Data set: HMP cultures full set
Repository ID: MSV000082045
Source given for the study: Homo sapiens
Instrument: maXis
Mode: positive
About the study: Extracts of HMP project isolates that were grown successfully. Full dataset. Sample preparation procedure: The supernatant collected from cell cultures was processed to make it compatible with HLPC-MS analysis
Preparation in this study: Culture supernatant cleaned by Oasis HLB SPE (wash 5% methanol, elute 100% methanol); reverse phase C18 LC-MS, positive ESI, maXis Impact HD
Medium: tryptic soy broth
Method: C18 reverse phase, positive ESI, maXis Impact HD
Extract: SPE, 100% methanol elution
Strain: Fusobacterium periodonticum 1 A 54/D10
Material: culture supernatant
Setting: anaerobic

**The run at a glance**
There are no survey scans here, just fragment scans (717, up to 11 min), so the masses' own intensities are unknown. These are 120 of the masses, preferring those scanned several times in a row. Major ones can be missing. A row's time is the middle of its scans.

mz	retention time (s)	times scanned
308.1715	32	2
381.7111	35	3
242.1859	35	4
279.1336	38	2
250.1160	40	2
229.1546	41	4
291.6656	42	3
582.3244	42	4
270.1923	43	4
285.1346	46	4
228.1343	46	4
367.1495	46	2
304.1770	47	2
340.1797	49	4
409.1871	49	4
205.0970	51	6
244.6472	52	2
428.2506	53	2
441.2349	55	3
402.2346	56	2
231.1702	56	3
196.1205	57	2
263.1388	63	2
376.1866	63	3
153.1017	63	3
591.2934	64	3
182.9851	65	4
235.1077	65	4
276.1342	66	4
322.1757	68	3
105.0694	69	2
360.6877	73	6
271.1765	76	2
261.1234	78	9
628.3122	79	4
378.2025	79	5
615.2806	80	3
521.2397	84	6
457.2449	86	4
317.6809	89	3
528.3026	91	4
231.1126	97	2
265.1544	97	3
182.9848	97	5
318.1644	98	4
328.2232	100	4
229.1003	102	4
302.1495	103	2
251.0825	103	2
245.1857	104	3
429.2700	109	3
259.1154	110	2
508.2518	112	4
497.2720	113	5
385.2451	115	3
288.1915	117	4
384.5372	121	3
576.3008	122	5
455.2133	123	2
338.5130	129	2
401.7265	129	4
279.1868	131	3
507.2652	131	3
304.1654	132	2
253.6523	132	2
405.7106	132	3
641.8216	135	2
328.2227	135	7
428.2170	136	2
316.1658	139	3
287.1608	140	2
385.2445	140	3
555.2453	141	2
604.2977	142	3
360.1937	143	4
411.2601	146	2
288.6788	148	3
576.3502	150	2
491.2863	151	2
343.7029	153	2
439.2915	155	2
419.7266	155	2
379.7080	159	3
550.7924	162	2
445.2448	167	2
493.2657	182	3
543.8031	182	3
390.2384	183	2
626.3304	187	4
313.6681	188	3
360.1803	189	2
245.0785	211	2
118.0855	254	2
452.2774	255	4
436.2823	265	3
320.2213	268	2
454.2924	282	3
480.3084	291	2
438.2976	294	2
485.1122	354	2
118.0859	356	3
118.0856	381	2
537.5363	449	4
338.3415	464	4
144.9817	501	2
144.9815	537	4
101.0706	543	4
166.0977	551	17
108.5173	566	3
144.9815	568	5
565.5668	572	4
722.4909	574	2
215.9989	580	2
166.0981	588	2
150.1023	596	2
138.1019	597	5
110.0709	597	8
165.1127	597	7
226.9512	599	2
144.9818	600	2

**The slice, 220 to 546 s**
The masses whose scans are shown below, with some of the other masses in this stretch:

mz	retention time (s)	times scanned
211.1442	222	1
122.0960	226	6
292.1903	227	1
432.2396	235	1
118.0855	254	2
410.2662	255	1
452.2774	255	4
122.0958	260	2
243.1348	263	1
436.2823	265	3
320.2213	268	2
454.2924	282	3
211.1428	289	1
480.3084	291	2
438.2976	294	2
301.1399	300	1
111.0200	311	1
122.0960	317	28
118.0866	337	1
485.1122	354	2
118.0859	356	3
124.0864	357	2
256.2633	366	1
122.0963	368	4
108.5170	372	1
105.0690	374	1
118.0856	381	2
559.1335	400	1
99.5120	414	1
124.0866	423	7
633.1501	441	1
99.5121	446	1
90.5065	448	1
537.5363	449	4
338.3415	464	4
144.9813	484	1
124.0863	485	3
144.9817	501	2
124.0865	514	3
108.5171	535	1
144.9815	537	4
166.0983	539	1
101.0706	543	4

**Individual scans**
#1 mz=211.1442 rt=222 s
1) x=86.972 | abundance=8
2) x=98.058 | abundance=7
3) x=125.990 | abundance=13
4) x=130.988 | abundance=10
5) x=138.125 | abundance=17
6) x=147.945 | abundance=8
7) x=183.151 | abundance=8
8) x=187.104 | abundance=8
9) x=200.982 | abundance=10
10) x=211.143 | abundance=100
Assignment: The ion is C11H19N2O2+. This scan alone may not settle the call.

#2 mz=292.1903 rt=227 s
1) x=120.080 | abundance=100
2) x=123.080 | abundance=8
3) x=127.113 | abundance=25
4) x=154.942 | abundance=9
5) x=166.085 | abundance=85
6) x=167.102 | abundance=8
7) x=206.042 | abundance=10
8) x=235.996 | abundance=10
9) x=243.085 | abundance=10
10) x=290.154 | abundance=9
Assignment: [M+H]+ of C17H25NO3; probably Phe-C8:0, CCCCCCCC(=O)NC(Cc1ccccc1)C(=O)O or a near isomer.

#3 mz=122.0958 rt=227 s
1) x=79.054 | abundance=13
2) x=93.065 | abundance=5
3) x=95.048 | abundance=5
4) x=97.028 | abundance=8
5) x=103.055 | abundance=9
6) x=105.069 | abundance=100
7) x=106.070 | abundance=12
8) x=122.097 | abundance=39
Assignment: Tentative composition C8H12N+. This scan alone may not settle the call.
Peak formulas, by exact mass:
- m/z 122.097 C8H12N+ precursor
- m/z 105.069 C8H9+ (loss of NH3)
- m/z 79.054 C6H7+ (loss of C2H5N)

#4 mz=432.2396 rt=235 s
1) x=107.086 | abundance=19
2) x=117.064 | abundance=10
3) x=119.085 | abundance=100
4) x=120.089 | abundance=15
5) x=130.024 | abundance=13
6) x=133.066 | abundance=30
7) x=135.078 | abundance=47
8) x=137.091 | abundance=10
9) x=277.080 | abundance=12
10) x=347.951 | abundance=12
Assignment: Tentative composition C24H34NO6+.
Peak formulas, by exact mass:
- m/z 133.066 C9H9O+
- m/z 119.085 C9H11+
- m/z 107.086 C8H11+

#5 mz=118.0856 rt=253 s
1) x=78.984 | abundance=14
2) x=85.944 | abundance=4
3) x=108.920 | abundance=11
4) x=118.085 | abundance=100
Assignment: Tentative composition C5H12NO2+.

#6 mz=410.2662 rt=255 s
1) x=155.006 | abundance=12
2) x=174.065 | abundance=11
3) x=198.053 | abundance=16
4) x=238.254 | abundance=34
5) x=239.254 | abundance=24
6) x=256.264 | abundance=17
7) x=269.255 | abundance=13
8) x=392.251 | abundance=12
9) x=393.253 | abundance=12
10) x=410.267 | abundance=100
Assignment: Tentative composition C19H41NO6P+.

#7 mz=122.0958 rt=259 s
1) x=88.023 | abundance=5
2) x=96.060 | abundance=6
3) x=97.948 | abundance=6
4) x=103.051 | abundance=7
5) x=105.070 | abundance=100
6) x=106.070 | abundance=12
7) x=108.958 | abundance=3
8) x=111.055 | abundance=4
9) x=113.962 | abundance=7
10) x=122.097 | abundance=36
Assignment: The ion is C8H12N+. Class: Benzene and substituted derivatives. This scan alone may not settle the call.
Peak formulas, by exact mass:
- m/z 122.097 C8H12N+ precursor
- m/z 105.070 C8H9+ (loss of NH3)

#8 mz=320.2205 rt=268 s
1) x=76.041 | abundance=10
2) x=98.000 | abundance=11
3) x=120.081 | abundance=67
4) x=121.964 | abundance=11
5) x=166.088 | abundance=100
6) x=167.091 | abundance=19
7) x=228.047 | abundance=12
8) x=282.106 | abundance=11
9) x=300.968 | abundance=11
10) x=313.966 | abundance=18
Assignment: The ion is C19H30NO3+.

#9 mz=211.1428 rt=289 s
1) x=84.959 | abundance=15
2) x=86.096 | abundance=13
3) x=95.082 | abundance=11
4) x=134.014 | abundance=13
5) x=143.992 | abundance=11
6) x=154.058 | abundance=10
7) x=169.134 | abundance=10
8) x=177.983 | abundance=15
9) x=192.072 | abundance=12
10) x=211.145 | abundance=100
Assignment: The ion is C11H19N2O2+. This scan alone may not settle the call.

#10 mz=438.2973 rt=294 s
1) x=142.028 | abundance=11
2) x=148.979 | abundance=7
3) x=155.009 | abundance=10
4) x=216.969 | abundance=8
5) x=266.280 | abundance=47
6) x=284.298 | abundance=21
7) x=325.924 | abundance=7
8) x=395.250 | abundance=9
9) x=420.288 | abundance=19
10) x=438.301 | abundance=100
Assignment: Precursor loses H2O to 420.288.

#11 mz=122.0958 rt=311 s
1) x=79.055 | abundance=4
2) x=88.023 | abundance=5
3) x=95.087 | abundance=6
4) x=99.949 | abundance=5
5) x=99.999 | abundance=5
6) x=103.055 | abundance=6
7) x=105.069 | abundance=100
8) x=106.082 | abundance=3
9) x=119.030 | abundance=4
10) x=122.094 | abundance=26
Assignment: The ion is C8H12N+. This scan alone may not settle the call.
Peak formulas, by exact mass:
- m/z 105.069 C8H9+ (loss of NH3)

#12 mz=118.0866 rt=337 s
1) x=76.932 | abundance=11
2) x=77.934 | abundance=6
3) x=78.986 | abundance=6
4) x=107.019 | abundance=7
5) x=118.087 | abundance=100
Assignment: Tentative composition C5H12NO2+.

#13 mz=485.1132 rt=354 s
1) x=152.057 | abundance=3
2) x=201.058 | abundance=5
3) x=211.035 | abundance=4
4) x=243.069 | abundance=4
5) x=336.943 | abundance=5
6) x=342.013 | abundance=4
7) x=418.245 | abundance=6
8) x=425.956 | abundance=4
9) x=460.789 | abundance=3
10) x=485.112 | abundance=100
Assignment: Tentative composition C23H21F3N2NaO3S+. Another ion of the same compound would help confirm this.

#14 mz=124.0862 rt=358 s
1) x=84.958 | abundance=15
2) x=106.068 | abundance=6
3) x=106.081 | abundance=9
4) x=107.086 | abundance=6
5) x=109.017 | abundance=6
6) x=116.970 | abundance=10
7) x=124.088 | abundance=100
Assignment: The ion is C6H10N3+. This scan alone may not settle the call.

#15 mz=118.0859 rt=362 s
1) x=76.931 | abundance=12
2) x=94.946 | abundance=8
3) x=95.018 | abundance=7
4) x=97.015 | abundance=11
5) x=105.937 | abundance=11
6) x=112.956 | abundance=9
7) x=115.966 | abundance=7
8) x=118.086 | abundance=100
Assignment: Tentative composition C5H12NO2+.

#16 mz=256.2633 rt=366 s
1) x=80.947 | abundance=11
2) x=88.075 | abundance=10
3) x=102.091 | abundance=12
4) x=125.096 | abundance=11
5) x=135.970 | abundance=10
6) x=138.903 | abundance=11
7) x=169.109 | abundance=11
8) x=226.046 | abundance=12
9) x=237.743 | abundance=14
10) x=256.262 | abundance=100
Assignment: Tentative composition C16H34NO+. This scan alone may not settle the call.

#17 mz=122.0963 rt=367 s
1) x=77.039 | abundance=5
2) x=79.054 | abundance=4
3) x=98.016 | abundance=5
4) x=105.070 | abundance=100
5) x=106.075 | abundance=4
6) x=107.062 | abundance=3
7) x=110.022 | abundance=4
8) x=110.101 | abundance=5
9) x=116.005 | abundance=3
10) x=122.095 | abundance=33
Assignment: The ion is C8H12N+. This scan alone may not settle the call.
Peak formulas, by exact mass:
- m/z 105.070 C8H9+ (loss of NH3)
- m/z 77.039 C6H5+ (loss of C2H7N)

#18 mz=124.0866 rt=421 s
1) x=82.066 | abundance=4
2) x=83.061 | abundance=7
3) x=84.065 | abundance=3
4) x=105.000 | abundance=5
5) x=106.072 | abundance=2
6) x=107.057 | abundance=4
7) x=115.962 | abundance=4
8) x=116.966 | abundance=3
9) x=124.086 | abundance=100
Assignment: The ion is C6H10N3+.

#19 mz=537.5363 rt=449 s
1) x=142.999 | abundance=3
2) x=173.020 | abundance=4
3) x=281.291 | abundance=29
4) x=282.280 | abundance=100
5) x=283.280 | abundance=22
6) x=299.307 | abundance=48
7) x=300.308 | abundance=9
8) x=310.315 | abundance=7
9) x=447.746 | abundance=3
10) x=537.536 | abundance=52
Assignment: [M+H]+ of C34H68N2O2; a weak lead is N-[2-(hexadecanoylamino)ethyl]hexadecanamide, CCCCCCCCCCCCCCCC(=O)NCCNC(=O)CCCCCCCCCCCCCCC or something close to it. Class: Fatty Acyls. This scan alone may not settle the call.
Peak formulas, by exact mass:
- m/z 537.536 C34H69N2O2+ precursor
- m/z 299.307 C18H39N2O+
- m/z 282.280 C18H36NO+

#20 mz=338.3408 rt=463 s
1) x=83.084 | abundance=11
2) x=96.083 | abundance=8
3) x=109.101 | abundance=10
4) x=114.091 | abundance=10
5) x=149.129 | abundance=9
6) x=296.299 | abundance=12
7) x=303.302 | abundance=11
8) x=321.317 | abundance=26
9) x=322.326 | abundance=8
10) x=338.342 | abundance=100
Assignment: Probably FA 22:1 amide, C22H43NO, as [M+H]+.

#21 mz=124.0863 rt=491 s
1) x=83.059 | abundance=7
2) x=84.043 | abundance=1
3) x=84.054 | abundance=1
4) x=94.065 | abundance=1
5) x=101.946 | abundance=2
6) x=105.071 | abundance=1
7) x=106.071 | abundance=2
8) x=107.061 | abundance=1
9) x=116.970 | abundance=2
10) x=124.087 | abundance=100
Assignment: The ion is C6H10N3+. This scan alone may not settle the call.

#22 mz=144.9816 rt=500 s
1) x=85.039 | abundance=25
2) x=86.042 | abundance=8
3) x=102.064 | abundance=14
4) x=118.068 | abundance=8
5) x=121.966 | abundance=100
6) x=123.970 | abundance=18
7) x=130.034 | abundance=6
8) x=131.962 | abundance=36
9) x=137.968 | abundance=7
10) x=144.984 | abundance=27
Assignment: Tentative composition C2H7ClO3P+. This scan alone may not settle the call. Much of the strong signal is not assigned to this ion.

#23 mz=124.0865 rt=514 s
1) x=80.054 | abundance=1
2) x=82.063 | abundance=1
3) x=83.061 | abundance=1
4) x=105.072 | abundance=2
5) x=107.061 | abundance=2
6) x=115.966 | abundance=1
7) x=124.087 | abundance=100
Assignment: The ion is C6H10N3+.

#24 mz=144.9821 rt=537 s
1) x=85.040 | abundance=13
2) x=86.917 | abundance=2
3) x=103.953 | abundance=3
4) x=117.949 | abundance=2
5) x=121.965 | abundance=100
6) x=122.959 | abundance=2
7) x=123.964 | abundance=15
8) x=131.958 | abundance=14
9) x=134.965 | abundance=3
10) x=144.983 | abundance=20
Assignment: Reads as inorganic or metal-containing ion.

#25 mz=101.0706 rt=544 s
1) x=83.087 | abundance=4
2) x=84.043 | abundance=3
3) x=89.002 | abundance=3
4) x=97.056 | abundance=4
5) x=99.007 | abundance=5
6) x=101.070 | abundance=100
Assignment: Tentative composition C4H9N2O+. This scan alone may not settle the call.

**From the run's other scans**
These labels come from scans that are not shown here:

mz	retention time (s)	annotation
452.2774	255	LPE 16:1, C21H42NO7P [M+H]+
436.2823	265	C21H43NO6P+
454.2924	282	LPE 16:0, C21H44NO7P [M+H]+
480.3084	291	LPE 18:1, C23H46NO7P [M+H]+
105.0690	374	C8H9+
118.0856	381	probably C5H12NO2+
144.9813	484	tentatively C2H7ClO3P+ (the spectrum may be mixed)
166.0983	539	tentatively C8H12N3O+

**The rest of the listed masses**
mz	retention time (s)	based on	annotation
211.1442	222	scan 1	probably C11H19N2O2+
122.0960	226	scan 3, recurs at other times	tentatively C8H12N+ (perhaps background, or a peak's tail)
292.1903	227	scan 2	likely Phe-C8:0 or an isomer, C17H25NO3 [M+H]+
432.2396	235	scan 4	tentatively C24H34NO6+
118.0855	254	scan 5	tentatively C5H12NO2+
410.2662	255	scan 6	tentatively C19H41NO6P+
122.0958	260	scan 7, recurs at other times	probably C8H12N+ (perhaps background, or a peak's tail)
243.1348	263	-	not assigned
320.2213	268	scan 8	probably C19H30NO3+
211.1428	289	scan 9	probably C11H19N2O2+
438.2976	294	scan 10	not assigned
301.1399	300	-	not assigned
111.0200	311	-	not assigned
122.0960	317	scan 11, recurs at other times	probably C8H12N+ (perhaps background, or a peak's tail)
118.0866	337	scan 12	tentatively C5H12NO2+
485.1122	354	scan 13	tentatively C23H21F3N2NaO3S+
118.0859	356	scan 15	tentatively C5H12NO2+
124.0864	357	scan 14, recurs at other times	probably C6H10N3+ (perhaps background, or a peak's tail)
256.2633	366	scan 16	tentatively C16H34NO+
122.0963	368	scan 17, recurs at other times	probably C8H12N+ (perhaps background, or a peak's tail)
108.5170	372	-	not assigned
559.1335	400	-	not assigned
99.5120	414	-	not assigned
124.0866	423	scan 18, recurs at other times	probably C6H10N3+ (perhaps background, or a peak's tail)
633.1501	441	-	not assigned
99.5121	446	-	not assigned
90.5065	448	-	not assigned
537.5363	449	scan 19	tentatively N-[2-(hexadecanoylamino)ethyl]hexadecanamide or an isomer, C34H68N2O2 [M+H]+, usually a lab contaminant
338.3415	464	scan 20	likely FA 22:1 amide, C22H43NO [M+H]+, usually a lab contaminant
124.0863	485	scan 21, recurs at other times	probably C6H10N3+ (perhaps background, or a peak's tail)
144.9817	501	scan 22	tentatively C2H7ClO3P+ (the spectrum may be mixed)
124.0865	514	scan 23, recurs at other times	probably C6H10N3+ (perhaps background, or a peak's tail)
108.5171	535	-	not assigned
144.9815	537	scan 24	probably an inorganic or metal-containing ion
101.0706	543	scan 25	tentatively C4H9N2O+